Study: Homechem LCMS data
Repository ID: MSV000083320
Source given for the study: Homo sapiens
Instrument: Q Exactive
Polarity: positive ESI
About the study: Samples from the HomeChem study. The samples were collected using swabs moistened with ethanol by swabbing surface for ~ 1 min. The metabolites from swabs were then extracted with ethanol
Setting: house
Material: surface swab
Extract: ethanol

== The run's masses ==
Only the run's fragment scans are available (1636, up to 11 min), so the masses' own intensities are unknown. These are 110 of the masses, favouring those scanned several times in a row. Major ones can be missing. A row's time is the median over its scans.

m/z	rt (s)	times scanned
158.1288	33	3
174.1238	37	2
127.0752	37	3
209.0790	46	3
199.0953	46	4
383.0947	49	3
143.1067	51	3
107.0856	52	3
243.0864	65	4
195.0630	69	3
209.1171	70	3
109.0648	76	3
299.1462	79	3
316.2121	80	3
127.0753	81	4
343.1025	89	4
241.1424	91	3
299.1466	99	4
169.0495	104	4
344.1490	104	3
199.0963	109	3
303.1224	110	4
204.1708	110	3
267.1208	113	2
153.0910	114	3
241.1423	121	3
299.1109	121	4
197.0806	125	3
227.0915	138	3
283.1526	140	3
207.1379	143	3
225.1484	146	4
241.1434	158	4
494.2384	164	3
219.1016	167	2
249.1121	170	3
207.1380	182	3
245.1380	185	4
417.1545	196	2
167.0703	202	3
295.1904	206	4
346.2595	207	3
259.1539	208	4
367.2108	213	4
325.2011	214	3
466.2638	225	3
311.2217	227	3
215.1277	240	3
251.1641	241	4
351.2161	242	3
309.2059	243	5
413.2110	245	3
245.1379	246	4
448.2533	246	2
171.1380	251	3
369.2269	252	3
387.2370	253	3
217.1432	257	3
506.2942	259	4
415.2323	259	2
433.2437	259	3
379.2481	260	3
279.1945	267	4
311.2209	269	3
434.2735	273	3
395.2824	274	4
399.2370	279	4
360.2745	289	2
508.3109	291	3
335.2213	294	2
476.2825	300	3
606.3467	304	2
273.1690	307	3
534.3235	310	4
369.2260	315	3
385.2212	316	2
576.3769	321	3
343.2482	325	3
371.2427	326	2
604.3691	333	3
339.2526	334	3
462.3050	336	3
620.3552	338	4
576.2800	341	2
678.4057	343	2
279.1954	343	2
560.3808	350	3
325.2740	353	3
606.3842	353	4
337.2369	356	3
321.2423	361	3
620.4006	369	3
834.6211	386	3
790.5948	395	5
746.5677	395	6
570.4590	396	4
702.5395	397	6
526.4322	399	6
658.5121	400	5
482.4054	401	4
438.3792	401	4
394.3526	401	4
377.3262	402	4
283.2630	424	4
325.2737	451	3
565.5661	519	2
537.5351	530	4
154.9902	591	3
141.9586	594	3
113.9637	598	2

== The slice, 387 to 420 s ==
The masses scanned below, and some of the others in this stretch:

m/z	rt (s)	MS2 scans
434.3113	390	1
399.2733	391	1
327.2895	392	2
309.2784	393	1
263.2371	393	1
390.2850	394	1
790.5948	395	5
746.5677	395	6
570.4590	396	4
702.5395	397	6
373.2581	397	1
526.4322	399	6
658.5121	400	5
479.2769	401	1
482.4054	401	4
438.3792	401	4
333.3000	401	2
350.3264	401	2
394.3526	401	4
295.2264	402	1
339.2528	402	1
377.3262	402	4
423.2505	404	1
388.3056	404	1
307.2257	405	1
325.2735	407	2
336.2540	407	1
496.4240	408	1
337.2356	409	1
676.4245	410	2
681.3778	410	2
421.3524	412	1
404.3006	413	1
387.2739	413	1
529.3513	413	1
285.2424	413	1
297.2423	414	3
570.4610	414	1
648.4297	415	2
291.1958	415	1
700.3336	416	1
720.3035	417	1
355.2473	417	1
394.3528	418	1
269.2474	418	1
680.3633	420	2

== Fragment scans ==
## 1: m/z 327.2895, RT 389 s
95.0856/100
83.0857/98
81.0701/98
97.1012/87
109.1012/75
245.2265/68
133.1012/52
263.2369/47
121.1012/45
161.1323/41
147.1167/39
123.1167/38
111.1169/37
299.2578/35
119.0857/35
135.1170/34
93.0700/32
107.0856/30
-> The ion is C20H39O3+. Class: Fatty Acyls.
Fragment ions: 299.2578 C18H35O3+ | 263.2369 C18H31O+ | 245.2265 C18H29+ | 161.1323 C12H17+ | 147.1167 C11H15+ | 135.1170 C10H15+ | 123.1167 C9H15+ | 119.0857 C9H11+ | 111.1169 C8H15+ | 109.1012 C8H13+ | 107.0856 C8H11+ | 97.1012 C7H13+ | 95.0856 C7H11+ | 93.0700 C7H9+ | 83.0857 C6H11+ | 81.0701 C6H9+

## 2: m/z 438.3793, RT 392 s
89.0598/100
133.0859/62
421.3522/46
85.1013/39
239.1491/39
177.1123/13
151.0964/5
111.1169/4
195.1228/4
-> Likely formula C23H48O6 ([M+NH4]+, ion C23H52NO6+). Class: Organooxygen compounds.
Fragment ions: 421.3522 C23H49O6+ | 239.1491 C10H23O6+ | 195.1228 C8H19O5+ | 151.0964 C6H15O4+ | 111.1169 C8H15+ | 85.1013 C6H13+

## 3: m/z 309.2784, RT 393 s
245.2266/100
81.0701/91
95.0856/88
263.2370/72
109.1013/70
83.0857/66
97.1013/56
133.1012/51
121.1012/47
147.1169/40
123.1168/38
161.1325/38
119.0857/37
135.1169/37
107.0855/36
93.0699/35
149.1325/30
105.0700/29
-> The ion is C20H37O2+. Class: Fatty Acyls.
Fragment ions: 263.2370 C18H31O+ | 245.2266 C18H29+ | 161.1325 C12H17+ | 149.1325 C11H17+ | 147.1169 C11H15+ | 135.1169 C10H15+ | 123.1168 C9H15+ | 119.0857 C9H11+ | 109.1013 C8H13+ | 107.0855 C8H11+ | 105.0700 C8H9+ | 97.1013 C7H13+ | 95.0856 C7H11+ | 93.0699 C7H9+ | 83.0857 C6H11+ | 81.0701 C6H9+

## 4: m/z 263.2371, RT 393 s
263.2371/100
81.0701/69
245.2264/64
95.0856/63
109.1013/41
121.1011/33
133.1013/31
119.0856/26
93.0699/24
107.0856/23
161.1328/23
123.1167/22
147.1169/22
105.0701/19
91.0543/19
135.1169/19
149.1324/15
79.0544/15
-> The ion is C18H31O+. Class: Fatty Acyls.
Fragment ions: 263.2371 C18H31O+ (precursor) | 245.2264 C18H29+ | 161.1328 C12H17+ | 149.1324 C11H17+ | 147.1169 C11H15+ | 135.1169 C10H15+ | 123.1167 C9H15+ | 119.0856 C9H11+ | 109.1013 C8H13+ | 107.0856 C8H11+ | 105.0701 C8H9+ | 95.0856 C7H11+ | 93.0699 C7H9+ | 91.0543 C7H7+ | 81.0701 C6H9+ | 79.0544 C6H7+

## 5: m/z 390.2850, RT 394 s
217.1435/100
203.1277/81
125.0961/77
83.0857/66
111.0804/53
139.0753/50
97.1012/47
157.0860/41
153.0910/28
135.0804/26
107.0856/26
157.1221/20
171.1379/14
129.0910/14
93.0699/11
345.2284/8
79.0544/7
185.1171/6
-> Likely formula C20H36O6 ([M+NH4]+, ion C20H40NO6+). Class: Fatty Acyls.
Fragment ions: 345.2284 C18H33O6+ | 217.1435 C11H21O4+ | 203.1277 C10H19O4+ | 185.1171 C10H17O3+ | 171.1379 C10H19O2+ | 157.1221 C9H17O2+ | 157.0860 C8H13O3+ | 153.0910 C9H13O2+ | 139.0753 C8H11O2+ | 129.0910 C7H13O2+ | 111.0804 C7H11O+ | 107.0856 C8H11+ | 97.1012 C7H13+ | 93.0699 C7H9+ | 83.0857 C6H11+ | 79.0544 C6H7+

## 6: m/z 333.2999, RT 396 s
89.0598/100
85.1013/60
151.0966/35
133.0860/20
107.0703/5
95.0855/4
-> The ion is C19H41O4+. Class: Organooxygen compounds.
Fragment ions: 151.0966 C6H15O4+ | 107.0703 C4H11O3+ | 95.0855 C7H11+ | 85.1013 C6H13+

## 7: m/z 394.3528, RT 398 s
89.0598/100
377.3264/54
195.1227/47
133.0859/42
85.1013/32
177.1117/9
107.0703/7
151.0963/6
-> Likely formula C21H44O5 ([M+NH4]+, ion C21H48NO5+). Class: Organooxygen compounds.
Candidates for C21H44O5 [M+NH4]+, with the chance of each: 2-[2-[2-(2-tridecoxyethoxy)ethoxy]ethoxy]ethanol, CCCCCCCCCCCCCOCCOCCOCCOCCO (0.13) | 2-[2-[2-(2-tridecan-7-yloxyethoxy)ethoxy]ethoxy]ethanol, CCCCCCC(CCCCCC)OCCOCCOCCOCCO (0.06) | CCCCCCCCCCCC(C)OCCOCCOCCOCCO (in silico) (0.04) | something else (0.77)
Fragment ions: 377.3264 C21H45O5+ | 195.1227 C8H19O5+ | 151.0963 C6H15O4+ | 107.0703 C4H11O3+ | 85.1013 C6H13+

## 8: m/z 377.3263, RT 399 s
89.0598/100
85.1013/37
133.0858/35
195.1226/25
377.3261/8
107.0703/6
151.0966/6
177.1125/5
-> Appears at about the same time as scan 7, and together they fit one molecule, C21H44O5, as [M+NH4]+ there and [M+H]+ here. The ion is then C21H45O5+.
Fragment ions: 377.3261 C21H45O5+ (precursor) | 195.1226 C8H19O5+ | 151.0966 C6H15O4+ | 107.0703 C4H11O3+ | 85.1013 C6H13+

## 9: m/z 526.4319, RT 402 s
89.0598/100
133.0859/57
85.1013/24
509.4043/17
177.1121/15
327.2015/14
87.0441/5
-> Likely formula C27H56O8 ([M+NH4]+, ion C27H60NO8+).
Candidates for C27H56O8 [M+NH4]+, with the chance of each: CCCCCCCCCCCCCOCCOCCOCCOCCOCCOCCOCCO (0.19) | CCCCCCCCCCCC(C)OCCOCCOCCOCCOCCOCCOCCO (in silico) (0.10) | something else (0.71)
Fragment ions: 509.4043 C27H57O8+ | 327.2015 C14H31O8+ | 87.0441 C4H7O2+ | 85.1013 C6H13+

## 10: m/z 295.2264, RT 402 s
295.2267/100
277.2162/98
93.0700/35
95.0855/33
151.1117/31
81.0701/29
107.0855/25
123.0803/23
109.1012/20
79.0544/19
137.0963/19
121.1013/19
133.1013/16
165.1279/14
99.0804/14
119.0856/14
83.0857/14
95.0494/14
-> The ion is C18H31O3+.
Fragment ions: 295.2267 C18H31O3+ (precursor) | 277.2162 C18H29O2+ | 165.1279 C11H17O+ | 151.1117 C10H15O+ | 137.0963 C9H13O+ | 119.0856 C9H11+ | 109.1012 C8H13+ | 107.0855 C8H11+ | 99.0804 C6H11O+ | 95.0855 C7H11+ | 95.0494 C6H7O+ | 93.0700 C7H9+ | 83.0857 C6H11+ | 81.0701 C6H9+ | 79.0544 C6H7+

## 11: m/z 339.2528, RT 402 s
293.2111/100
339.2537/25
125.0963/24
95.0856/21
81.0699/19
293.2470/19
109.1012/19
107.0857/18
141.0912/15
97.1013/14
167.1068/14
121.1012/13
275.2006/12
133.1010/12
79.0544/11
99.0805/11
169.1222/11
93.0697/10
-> Likely formula C20H34O4 ([M+H]+, ion C20H35O4+).
Fragment ions: 339.2537 C20H35O4+ (precursor) | 293.2470 C19H33O2+ | 293.2111 C18H29O3+ | 275.2006 C18H27O2+ | 169.1222 C10H17O2+ | 167.1068 C10H15O2+ | 141.0912 C8H13O2+ | 109.1012 C8H13+ | 107.0857 C8H11+ | 99.0805 C6H11O+ | 97.1013 C7H13+ | 95.0856 C7H11+ | 93.0697 C7H9+ | 81.0699 C6H9+ | 79.0544 C6H7+

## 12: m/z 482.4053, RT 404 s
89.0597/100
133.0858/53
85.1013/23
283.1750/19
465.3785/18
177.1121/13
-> Likely formula C25H52O7 ([M+NH4]+, ion C25H56NO7+). Class: Organooxygen compounds.
Fragment ions: 465.3785 C25H53O7+ | 283.1750 C12H27O7+ | 85.1013 C6H13+

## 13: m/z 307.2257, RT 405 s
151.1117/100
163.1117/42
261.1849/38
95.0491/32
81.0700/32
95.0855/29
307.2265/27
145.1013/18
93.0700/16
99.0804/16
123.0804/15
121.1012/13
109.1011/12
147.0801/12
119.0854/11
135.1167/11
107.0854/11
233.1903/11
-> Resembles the [M+H-H2O]+ spectrum of FA 18:3;O2 (m/z 293.2111); the precursor differs by +CH2. Ion formula C19H31O3+. Treat the relationship as a lead only.
Fragment ions: 307.2265 C19H31O3+ (precursor) | 163.1117 C11H15O+ | 151.1117 C10H15O+ | 147.0801 C10H11O+ | 145.1013 C11H13+ | 135.1167 C10H15+ | 119.0854 C9H11+ | 109.1011 C8H13+ | 107.0854 C8H11+ | 99.0804 C6H11O+ | 95.0855 C7H11+ | 95.0491 C6H7O+ | 93.0700 C7H9+ | 81.0700 C6H9+

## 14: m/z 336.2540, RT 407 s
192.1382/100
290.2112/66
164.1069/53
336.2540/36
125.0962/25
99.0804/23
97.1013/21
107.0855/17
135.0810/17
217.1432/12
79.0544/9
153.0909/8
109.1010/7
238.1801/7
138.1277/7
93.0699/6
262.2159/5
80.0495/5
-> Likely formula C20H33NO3 ([M+H]+, ion C20H34NO3+).
Fragment ions: 336.2540 C20H34NO3+ (precursor) | 290.2112 C18H28NO2+ | 262.2159 C17H28NO+ | 238.1801 C14H24NO2+ | 192.1382 C12H18NO+ | 164.1069 C10H14NO+ | 153.0909 C9H13O2+ | 138.1277 C9H16N+ | 109.1010 C8H13+ | 107.0855 C8H11+ | 99.0804 C6H11O+ | 97.1013 C7H13+ | 93.0699 C7H9+ | 80.0495 C5H6N+ | 79.0544 C6H7+

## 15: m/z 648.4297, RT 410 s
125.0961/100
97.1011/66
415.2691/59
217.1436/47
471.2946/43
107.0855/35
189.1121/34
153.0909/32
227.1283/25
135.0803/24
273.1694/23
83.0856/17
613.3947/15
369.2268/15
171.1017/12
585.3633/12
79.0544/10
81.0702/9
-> Likely formula C33H58O11 ([M+NH4]+, ion C33H62NO11+).
Fragment ions: 613.3947 C33H57O10+ | 585.3633 C31H53O10+ | 471.2946 C25H43O8+ | 415.2691 C22H39O7+ | 369.2268 C20H33O6+ | 273.1694 C14H25O5+ | 227.1283 C12H19O4+ | 217.1436 C11H21O4+ | 189.1121 C9H17O4+ | 171.1017 C9H15O3+ | 153.0909 C9H13O2+ | 107.0855 C8H11+ | 97.1011 C7H13+ | 83.0856 C6H11+ | 81.0702 C6H9+ | 79.0544 C6H7+

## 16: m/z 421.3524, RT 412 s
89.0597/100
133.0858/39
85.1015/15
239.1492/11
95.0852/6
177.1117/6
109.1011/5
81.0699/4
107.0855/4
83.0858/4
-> Likely formula C23H48O6 ([M+H]+, ion C23H49O6+). Class: Organooxygen compounds.
Fragment ions: 239.1492 C10H23O6+ | 109.1011 C8H13+ | 107.0855 C8H11+ | 95.0852 C7H11+ | 85.1015 C6H13+ | 83.0858 C6H11+ | 81.0699 C6H9+

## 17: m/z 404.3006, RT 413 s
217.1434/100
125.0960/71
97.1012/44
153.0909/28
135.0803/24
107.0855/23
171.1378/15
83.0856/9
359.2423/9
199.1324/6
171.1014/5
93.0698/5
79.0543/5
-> Likely formula C21H38O6 ([M+NH4]+, ion C21H42NO6+). Class: Fatty Acyls.
Candidates for C21H38O6 [M+NH4]+, with the chance of each: CCOC(=O)CCCCCCCOC(=O)CCCCCCCC(=O)OCC (in silico) (0.12) | CCOC(=O)CCCCCCCC(=O)OCCCCCCCCCC(=O)O (in silico) (0.07) | something else (0.81)
Fragment ions: 359.2423 C19H35O6+ | 217.1434 C11H21O4+ | 199.1324 C11H19O3+ | 171.1378 C10H19O2+ | 171.1014 C9H15O3+ | 153.0909 C9H13O2+ | 107.0855 C8H11+ | 97.1012 C7H13+ | 93.0698 C7H9+ | 83.0856 C6H11+ | 79.0543 C6H7+

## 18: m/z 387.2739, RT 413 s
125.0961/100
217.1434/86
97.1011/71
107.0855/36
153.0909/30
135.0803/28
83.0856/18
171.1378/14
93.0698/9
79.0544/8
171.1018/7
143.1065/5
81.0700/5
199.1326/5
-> Comes out with scan 17, and the two masses fit one molecule, C21H38O6, as [M+NH4]+ there and [M+H]+ here. So this ion is probably C21H39O6+.
Candidates for C21H38O6 [M+H]+, with the chance of each: CCOC(=O)CCCCCCCOC(=O)CCCCCCCC(=O)OCC (in silico) (0.15) | something else (0.85)
Fragment ions: 217.1434 C11H21O4+ | 199.1326 C11H19O3+ | 171.1378 C10H19O2+ | 171.1018 C9H15O3+ | 153.0909 C9H13O2+ | 143.1065 C8H15O2+ | 107.0855 C8H11+ | 97.1011 C7H13+ | 93.0698 C7H9+ | 83.0856 C6H11+ | 81.0700 C6H9+ | 79.0544 C6H7+

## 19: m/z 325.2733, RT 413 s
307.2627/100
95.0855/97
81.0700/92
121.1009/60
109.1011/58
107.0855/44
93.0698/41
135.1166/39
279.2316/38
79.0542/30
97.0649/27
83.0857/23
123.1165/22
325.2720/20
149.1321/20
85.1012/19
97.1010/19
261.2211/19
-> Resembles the [M+H]+ spectrum of FA 20:2 (m/z 309.2788); the precursor differs by +O. So [M+H]+ of C20H36O3. Suggests an extra oxygen (hydroxylated or oxidized form). Treat the relationship as a lead only.
Fragment ions: 325.2720 C20H37O3+ (precursor) | 307.2627 C20H35O2+ | 149.1321 C11H17+ | 135.1166 C10H15+ | 123.1165 C9H15+ | 109.1011 C8H13+ | 107.0855 C8H11+ | 97.1010 C7H13+ | 97.0649 C6H9O+ | 95.0855 C7H11+ | 93.0698 C7H9+ | 85.1012 C6H13+ | 83.0857 C6H11+ | 81.0700 C6H9+ | 79.0542 C6H7+

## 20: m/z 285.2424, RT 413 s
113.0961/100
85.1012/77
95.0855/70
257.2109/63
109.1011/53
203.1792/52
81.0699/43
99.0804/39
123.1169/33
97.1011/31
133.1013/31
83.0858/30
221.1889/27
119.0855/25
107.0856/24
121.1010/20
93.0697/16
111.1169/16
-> The ion is C17H33O3+.
Fragment ions: 257.2109 C15H29O3+ | 203.1792 C15H23+ | 123.1169 C9H15+ | 119.0855 C9H11+ | 113.0961 C7H13O+ | 111.1169 C8H15+ | 109.1011 C8H13+ | 107.0856 C8H11+ | 99.0804 C6H11O+ | 97.1011 C7H13+ | 95.0855 C7H11+ | 93.0697 C7H9+ | 85.1012 C6H13+ | 83.0858 C6H11+ | 81.0699 C6H9+

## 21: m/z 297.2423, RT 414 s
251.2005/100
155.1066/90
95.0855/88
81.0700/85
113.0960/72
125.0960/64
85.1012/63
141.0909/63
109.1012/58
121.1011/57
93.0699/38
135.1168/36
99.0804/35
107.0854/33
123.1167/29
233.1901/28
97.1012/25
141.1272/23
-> The ion is C18H33O3+. Class: Fatty Acyls.
Fragment ions: 251.2005 C16H27O2+ | 233.1901 C16H25O+ | 155.1066 C9H15O2+ | 141.1272 C9H17O+ | 141.0909 C8H13O2+ | 135.1168 C10H15+ | 123.1167 C9H15+ | 113.0960 C7H13O+ | 109.1012 C8H13+ | 107.0854 C8H11+ | 99.0804 C6H11O+ | 97.1012 C7H13+ | 95.0855 C7H11+ | 93.0699 C7H9+ | 85.1012 C6H13+ | 81.0700 C6H9+

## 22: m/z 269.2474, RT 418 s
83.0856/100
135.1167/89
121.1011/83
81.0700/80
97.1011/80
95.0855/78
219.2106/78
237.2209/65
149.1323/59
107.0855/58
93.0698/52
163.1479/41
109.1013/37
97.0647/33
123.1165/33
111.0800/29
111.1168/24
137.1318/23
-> The ion is C17H33O2+. Class: Fatty Acyls.
Fragment ions: 237.2209 C16H29O+ | 219.2106 C16H27+ | 137.1318 C10H17+ | 135.1167 C10H15+ | 123.1165 C9H15+ | 111.1168 C8H15+ | 111.0800 C7H11O+ | 109.1013 C8H13+ | 107.0855 C8H11+ | 97.1011 C7H13+ | 97.0647 C6H9O+ | 95.0855 C7H11+ | 93.0698 C7H9+ | 83.0856 C6H11+ | 81.0700 C6H9+

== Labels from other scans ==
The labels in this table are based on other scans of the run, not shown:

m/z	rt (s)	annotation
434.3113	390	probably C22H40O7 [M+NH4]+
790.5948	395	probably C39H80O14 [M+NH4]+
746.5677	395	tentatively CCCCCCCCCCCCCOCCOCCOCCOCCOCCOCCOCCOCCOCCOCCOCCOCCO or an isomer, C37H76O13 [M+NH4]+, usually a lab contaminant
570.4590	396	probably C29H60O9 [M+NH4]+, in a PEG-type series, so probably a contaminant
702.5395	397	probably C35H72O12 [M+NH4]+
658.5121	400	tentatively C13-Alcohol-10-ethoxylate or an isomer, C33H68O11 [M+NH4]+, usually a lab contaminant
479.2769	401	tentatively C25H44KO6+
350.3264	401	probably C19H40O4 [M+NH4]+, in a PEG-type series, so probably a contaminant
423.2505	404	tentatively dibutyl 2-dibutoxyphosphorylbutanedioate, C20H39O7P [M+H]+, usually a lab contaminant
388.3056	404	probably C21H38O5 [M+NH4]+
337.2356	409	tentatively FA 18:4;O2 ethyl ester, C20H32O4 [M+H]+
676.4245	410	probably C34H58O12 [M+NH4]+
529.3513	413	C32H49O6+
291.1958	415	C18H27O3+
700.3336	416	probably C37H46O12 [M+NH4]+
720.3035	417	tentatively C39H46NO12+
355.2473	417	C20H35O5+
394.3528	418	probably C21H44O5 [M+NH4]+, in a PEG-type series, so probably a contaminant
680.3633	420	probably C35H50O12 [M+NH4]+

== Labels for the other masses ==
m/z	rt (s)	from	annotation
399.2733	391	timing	probably [M+H-H2O]+ of the molecule that gives 434.3113 (C22H40O7)
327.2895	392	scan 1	C20H39O3+
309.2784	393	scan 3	C20H37O2+
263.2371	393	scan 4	C18H31O+
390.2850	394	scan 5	probably C20H36O6 [M+NH4]+
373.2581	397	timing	probably [M+H]+ of the molecule that gives 390.2850 (C20H36O6)
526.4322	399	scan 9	probably C27H56O8 [M+NH4]+, in a PEG-type series, so probably a contaminant
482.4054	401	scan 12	probably C25H52O7 [M+NH4]+, in a PEG-type series, so probably a contaminant
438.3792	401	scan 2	probably C23H48O6 [M+NH4]+, in a PEG-type series, so probably a contaminant
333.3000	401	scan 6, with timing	probably [M+H]+ of the molecule that gives 350.3264 (C19H40O4), in a PEG-type series, so probably a contaminant
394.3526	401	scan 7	probably C21H44O5 [M+NH4]+, in a PEG-type series, so probably a contaminant
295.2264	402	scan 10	C18H31O3+
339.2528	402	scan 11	probably C20H34O4 [M+H]+
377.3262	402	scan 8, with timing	probably [M+H]+ of the molecule that gives 394.3526 (C21H44O5), in a PEG-type series, so probably a contaminant
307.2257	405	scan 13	C19H31O3+
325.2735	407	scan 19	probably C20H36O3 [M+H]+
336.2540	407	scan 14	probably C20H33NO3 [M+H]+
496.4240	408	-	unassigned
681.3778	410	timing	probably [M+Na]+ of the molecule that gives 676.4245 (C34H58O12)
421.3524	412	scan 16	probably C23H48O6 [M+H]+
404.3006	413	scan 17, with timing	probably [M+NH4]+ of the molecule that gives 387.2739 (C21H38O6)
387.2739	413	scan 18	probably C21H38O6 [M+H]+
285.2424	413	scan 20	C17H33O3+
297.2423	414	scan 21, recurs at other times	C18H33O3+ (perhaps background, or a peak's tail)
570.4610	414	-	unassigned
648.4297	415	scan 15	probably C33H58O11 [M+NH4]+
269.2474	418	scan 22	C17H33O2+

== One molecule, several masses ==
- At 390 s, 2 masses probably come from one molecule, C22H40O7: 434.3113 [M+NH4]+ and 399.2733 [M+H-H2O]+.
- At 394 s, 2 masses probably come from one molecule, C20H36O6: 390.2850 [M+NH4]+ and 373.2581 [M+H]+.
- At 401 s, 2 masses probably come from one molecule, C19H40O4, in a PEG-type series, so probably a contaminant: 350.3264 [M+NH4]+ and 333.3000 [M+H]+.
- At 401 s, 2 masses probably come from one molecule, C21H44O5, in a PEG-type series, so probably a contaminant: 394.3526 [M+NH4]+ and 377.3262 [M+H]+.
- At 410 s, 2 masses probably come from one molecule, C34H58O12: 676.4245 [M+NH4]+ and 681.3778 [M+Na]+.
- At 413 s, 2 masses probably come from one molecule, C21H38O6: 387.2739 [M+H]+ and 404.3006 [M+NH4]+.